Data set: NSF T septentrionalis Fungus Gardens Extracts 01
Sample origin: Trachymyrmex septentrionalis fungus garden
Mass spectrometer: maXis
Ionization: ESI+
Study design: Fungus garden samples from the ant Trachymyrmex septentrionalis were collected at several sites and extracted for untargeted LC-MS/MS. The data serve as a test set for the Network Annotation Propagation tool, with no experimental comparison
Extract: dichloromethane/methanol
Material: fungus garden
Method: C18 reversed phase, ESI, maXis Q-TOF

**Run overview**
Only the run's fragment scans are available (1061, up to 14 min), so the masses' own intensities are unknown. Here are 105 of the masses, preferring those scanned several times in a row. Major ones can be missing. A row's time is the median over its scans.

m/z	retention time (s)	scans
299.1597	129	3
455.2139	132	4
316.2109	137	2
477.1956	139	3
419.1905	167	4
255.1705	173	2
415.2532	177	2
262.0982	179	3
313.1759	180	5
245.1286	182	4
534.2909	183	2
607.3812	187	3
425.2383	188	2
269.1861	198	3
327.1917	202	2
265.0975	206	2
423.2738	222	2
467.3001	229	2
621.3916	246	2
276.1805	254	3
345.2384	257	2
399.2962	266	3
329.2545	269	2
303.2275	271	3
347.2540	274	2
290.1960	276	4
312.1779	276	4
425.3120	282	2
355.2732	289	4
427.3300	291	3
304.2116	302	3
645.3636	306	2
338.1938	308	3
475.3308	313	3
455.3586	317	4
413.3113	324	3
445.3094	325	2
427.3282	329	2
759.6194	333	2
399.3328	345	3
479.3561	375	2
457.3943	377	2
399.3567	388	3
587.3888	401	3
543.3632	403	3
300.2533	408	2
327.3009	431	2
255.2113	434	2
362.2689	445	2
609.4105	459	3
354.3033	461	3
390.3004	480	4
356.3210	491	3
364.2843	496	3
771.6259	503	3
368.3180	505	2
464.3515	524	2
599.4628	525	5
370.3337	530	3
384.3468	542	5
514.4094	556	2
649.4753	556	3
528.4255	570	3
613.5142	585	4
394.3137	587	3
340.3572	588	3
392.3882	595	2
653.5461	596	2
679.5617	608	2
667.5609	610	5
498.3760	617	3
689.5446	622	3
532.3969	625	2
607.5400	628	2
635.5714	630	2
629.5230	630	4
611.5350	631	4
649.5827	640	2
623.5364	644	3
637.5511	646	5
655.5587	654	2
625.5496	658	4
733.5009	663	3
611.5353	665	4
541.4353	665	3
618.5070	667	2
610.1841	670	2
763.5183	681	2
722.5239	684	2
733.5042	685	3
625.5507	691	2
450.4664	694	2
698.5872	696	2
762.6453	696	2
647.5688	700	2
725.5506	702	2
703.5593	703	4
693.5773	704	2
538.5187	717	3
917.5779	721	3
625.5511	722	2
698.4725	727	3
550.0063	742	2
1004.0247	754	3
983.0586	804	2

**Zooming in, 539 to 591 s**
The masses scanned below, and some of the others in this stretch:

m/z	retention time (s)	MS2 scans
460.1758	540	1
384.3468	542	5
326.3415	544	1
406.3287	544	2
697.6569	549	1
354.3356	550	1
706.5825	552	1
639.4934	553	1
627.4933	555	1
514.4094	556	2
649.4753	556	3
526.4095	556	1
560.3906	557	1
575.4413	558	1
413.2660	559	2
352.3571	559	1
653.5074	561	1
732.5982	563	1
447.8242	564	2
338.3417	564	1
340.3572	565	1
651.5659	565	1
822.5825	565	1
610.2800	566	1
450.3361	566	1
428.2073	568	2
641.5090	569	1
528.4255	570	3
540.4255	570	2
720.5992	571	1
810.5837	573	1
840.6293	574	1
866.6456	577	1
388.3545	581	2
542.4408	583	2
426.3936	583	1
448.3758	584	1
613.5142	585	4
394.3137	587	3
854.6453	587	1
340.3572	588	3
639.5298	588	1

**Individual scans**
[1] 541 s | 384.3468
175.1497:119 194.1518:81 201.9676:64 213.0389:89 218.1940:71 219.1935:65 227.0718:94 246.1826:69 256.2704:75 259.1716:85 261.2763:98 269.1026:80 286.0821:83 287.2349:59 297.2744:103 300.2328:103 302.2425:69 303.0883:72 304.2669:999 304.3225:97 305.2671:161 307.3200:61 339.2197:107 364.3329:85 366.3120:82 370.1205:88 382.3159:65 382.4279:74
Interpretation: Best ion formula, uncertain: C23H46NO3+. Much of the strong signal is not assigned to this ion.

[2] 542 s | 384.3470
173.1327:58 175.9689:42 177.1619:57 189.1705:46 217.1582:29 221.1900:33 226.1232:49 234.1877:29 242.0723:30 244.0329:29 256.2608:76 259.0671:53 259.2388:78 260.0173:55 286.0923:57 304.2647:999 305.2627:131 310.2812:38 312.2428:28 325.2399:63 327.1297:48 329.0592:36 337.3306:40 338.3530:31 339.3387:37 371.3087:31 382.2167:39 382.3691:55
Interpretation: Best ion formula, uncertain: C23H46NO3+.

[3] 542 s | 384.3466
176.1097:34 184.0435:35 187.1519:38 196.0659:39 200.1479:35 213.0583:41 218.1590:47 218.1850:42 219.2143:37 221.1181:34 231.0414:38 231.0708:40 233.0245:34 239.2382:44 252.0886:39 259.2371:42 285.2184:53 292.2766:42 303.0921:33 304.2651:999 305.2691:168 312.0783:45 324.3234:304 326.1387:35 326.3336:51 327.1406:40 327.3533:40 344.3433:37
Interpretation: Best ion formula, uncertain: C23H46NO3+.

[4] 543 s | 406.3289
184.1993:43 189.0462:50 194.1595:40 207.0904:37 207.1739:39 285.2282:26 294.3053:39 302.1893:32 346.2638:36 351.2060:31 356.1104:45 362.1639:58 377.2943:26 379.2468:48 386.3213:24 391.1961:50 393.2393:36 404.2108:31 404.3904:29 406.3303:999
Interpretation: Ion formula C23H45NNaO3+; adduct and structure open. Another ion of the same compound would help confirm this.

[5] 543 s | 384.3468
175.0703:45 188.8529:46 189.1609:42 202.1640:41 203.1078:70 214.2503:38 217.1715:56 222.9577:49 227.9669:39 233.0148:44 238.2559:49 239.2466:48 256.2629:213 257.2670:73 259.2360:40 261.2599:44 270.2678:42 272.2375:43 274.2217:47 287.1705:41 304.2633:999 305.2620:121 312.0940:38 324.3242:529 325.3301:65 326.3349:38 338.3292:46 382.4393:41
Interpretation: Ion formula C23H46NO3+; adduct and structure open. Estimated probability 0.99.
Peaks: 324.3242 C21H42NO+ (C2H4O2 lost); 304.2633 C20H34NO+; 256.2629 C16H34NO+ (C7H12O2 lost)

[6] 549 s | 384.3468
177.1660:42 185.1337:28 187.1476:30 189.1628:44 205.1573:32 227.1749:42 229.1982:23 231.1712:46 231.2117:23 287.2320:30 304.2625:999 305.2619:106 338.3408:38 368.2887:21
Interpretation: Ion formula C23H46NO3+; adduct and structure open. Estimated probability 0.97.
Peaks: 304.2625 C20H34NO+; 189.1628 C14H21+

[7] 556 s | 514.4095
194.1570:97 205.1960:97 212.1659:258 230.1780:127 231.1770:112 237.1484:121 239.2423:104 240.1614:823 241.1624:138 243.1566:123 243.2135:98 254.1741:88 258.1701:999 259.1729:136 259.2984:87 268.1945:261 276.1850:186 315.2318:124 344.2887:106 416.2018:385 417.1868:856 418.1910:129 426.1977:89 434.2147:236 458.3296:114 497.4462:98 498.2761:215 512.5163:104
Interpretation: Best ion formula, uncertain: C29H56NO6+. Much of the strong signal is not assigned to this ion.

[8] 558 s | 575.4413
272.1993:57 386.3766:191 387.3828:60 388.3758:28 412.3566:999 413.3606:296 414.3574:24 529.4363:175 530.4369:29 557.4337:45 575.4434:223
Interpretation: Tentatively CC(C)C(NC(=O)C(NC(=O)CCC(C)C1CCC2C3CCC4CC(O)CCC4(C)C3CCC12C)C(C)C)C(=O)O or a related isomer (C34H58N2O5, [M+H]+). Estimated probability 0.51.
Candidates for C34H58N2O5 [M+H]+, with the chance of each: CC(C)C(NC(=O)C(NC(=O)CCC(C)C1CCC2C3CCC4CC(O)CCC4(C)C3CCC12C)C(C)C)C(=O)O 42%; none of these 58%
Peaks: 575.4434 C34H59N2O5+ precursor; 529.4363 C33H57N2O3+ (CH2O2 lost); 412.3566 C28H46NO+ (C6H13NO4 lost); 386.3766 C27H48N+ (C7H11NO5 lost); 272.1993 C18H26NO+

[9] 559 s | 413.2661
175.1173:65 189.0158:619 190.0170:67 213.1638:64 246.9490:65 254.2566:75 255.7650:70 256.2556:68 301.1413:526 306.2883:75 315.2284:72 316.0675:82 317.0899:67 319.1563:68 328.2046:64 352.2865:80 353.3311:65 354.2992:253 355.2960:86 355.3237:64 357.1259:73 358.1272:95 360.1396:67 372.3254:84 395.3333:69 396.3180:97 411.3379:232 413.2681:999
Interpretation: Tentatively Diisooctyl phthalate, CC(C)CCCCCOC(=O)c1ccccc1C(=O)OCCCCCC(C)C or a related isomer (C24H38O4, [M+Na]+).

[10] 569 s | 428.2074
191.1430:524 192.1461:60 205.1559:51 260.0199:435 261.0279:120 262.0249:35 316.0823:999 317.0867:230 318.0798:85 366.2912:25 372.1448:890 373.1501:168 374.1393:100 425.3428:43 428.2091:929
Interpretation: Ion C25H34NOS2+, likely [M+H]+ of C25H33NOS2; structure open. Estimated probability 0.95. Likely class: Benzothiazoles.
Peaks: 428.2091 C25H34NOS2+ precursor; 372.1448 C21H26NOS2+ (C4H8 lost); 316.0823 C17H18NOS2+ (C8H16 lost); 261.0279 C13H11NOS2+•; 260.0199 C13H10NOS2+ (C12H24 lost); 191.1430 C13H19O+

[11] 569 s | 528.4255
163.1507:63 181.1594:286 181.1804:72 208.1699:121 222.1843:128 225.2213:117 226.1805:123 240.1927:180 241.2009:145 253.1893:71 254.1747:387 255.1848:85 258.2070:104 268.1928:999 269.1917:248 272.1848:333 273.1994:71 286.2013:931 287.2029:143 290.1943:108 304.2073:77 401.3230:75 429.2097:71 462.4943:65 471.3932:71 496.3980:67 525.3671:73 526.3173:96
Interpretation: Best ion formula, uncertain: C30H58NO6+. Estimated probability 0.57.
Peaks: 496.3980 C29H54NO5+ (CH4O lost); 286.2013 C15H28NO4+; 272.1848 C14H26NO4+; 258.2070 C14H28NO3+; 254.1747 C14H24NO3+; 226.1805 C13H24NO2+; 225.2213 C15H29O+; 222.1843 C14H24NO+; 208.1699 C13H22NO+; 181.1594 C12H21O+

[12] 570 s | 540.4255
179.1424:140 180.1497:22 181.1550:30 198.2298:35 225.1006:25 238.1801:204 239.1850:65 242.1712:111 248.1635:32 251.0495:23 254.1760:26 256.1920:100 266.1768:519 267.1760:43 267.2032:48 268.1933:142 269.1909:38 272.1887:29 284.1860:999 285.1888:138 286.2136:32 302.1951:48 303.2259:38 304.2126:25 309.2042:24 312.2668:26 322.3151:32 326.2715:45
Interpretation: Ion C31H58NO6+, likely [M+H]+ of C31H57NO6; structure open. Estimated probability 0.92.
Peaks: 302.1951 C15H28NO5+; 284.1860 C15H26NO4+; 238.1801 C14H24NO2+; 179.1424 C12H19O+

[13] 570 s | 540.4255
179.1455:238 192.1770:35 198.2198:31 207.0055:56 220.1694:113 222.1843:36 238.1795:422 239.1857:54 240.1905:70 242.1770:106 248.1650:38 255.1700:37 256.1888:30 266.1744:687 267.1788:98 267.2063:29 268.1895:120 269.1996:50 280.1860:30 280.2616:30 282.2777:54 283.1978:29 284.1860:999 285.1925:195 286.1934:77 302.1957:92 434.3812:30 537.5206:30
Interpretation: Ion C31H58NO6+, likely [M+H]+ of C31H57NO6; structure open. Estimated probability 0.93.
Peaks: 302.1957 C15H28NO5+; 284.1860 C15H26NO4+; 282.2777 C18H36NO+; 268.1895 C15H26NO3+; 266.1744 C15H24NO3+; 238.1795 C14H24NO2+; 220.1694 C14H22NO+

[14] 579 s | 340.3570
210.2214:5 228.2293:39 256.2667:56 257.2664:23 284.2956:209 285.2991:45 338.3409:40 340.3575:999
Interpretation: Ion formula C22H46NO+; adduct and structure open. This scan alone may not settle the call. Estimated probability 0.90.
Peaks: 340.3575 C22H46NO+ precursor; 284.2956 C18H38NO+ (C4H8 lost)

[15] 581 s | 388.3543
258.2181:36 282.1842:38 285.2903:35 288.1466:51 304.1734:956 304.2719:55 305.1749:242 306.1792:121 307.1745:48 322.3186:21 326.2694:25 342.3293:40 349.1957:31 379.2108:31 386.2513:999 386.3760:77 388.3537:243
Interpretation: Ion formula C24H47NNaO+; adduct and structure open. Another ion of the same compound would help confirm this. Much of the strong signal is not assigned to this ion.

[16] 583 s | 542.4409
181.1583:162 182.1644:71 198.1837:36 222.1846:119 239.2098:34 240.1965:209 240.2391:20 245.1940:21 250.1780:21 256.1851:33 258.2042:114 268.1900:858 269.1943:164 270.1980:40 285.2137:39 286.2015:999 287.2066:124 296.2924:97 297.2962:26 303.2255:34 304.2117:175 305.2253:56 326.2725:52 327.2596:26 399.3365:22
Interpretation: Ion C31H60NO6+, likely [M+H]+ of C31H59NO6; structure open. Estimated probability 0.96. Likely class: Carboxylic acids and derivatives.
Candidates for C31H59NO6 [M+H]+, with the chance of each: CCCCCCCCCCCCCCCC(=O)OC(CCCCCCCCC)CC(=O)NC(CO)C(=O)O (in silico) 12%; none of these 88%
Peaks: 304.2117 C15H30NO5+; 286.2015 C15H28NO4+; 268.1900 C15H26NO3+; 240.1965 C14H26NO2+; 222.1846 C14H24NO+; 181.1583 C12H21O+

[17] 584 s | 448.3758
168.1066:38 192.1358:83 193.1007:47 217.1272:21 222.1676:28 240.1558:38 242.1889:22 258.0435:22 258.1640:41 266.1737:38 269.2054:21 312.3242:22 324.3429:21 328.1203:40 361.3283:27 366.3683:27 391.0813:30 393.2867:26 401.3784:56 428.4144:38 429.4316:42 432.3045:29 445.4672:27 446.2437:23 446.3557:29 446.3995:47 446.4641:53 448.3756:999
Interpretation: Best ion formula, uncertain: C26H51NNaO3+. Another ion of the same compound would help confirm this.

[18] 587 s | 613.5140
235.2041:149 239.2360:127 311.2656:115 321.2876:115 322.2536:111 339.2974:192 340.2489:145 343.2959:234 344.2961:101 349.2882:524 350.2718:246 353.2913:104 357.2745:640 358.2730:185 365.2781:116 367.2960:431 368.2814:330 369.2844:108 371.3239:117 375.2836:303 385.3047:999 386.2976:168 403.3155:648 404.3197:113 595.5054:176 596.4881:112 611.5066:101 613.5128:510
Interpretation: Precursor loses NH3 to 596.4881, H2O to 595.5054.

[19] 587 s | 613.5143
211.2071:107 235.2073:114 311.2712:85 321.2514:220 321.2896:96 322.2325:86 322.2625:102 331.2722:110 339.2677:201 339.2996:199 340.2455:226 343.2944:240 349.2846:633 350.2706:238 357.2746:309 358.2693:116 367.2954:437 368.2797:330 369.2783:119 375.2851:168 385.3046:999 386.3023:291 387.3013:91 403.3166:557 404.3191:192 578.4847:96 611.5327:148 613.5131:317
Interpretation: Tentative formulas, best first: C35H69N2O6+, score 0.61. Under C35H69N2O6+: peaks explained: 403.3166 C21H43N2O5+, 385.3046 C21H41N2O4+, 375.2851 C19H39N2O5+, 368.2797 C21H38NO4+, 367.2954 C21H39N2O3+, 357.2746 C19H37N2O4+, 343.2944 C19H39N2O3+, 339.2996 C20H39N2O2+, 321.2896 C20H37N2O+.

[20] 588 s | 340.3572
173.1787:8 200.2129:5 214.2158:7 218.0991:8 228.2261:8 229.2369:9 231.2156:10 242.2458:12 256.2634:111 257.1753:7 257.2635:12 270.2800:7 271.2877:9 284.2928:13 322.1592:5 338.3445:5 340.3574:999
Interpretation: Ion formula C22H46NO+; adduct and structure open. This scan alone may not settle the call. Estimated probability 0.92.
Candidates for C22H45NO [M+H]+, with the chance of each: N-hexylhexadecanamide, CCCCCCCCCCCCCCCC(=O)NCCCCCC 21%; none of these 79%
Peaks: 340.3574 C22H46NO+ precursor; 270.2800 C17H36NO+ (C5H10 lost); 256.2634 C16H34NO+ (C6H12 lost); 214.2158 C13H28NO+ (C9H18 lost)

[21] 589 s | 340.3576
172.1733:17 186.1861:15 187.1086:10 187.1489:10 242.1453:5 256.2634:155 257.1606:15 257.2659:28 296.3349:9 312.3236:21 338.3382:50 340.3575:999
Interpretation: Ion formula C22H46NO+; adduct and structure open. This scan alone may not settle the call. Estimated probability 0.90.
Candidates for C22H45NO [M+H]+, with the chance of each: N-hexylhexadecanamide, CCCCCCCCCCCCCCCC(=O)NCCCCCC 10%; none of these 90%
Peaks: 340.3575 C22H46NO+ precursor; 256.2634 C16H34NO+ (C6H12 lost)

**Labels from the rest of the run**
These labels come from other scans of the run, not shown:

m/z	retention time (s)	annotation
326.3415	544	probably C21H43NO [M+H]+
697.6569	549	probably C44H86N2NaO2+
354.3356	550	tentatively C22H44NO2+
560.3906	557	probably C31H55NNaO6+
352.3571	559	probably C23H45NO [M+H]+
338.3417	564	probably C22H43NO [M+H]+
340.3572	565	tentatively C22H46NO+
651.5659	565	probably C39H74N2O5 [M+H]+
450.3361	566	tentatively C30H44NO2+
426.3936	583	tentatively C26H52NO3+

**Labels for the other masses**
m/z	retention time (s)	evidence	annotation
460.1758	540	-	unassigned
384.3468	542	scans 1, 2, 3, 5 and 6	tentatively C23H46NO3+ (the spectrum may be mixed)
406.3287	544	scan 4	probably C23H45NNaO3+
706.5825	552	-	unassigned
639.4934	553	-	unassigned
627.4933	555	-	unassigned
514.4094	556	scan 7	tentatively C29H56NO6+ (the spectrum may be mixed)
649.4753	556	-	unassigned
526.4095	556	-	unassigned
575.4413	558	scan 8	tentatively CC(C)C(NC(=O)C(NC(=O)CCC(C)C1CCC2C3CCC4CC(O)CCC4(C)C3CCC12C)C(C)C)C(=O)O or an isomer, C34H58N2O5 [M+H]+
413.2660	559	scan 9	tentatively Diisooctyl phthalate or an isomer, C24H38O4 [M+Na]+, usually a lab contaminant
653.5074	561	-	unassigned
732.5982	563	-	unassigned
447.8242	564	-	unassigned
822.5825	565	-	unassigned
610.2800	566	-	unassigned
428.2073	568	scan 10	probably C25H33NOS2 [M+H]+
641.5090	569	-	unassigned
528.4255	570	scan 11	tentatively C30H58NO6+
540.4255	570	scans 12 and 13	probably C31H57NO6 [M+H]+
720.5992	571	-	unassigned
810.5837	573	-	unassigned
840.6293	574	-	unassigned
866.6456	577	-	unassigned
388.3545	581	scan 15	probably C24H47NNaO+ (the spectrum may be mixed)
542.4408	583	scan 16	probably C31H59NO6 [M+H]+
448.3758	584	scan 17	tentatively C26H51NNaO3+
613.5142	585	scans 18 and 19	unassigned
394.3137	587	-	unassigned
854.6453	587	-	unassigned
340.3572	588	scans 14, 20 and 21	probably C22H46NO+
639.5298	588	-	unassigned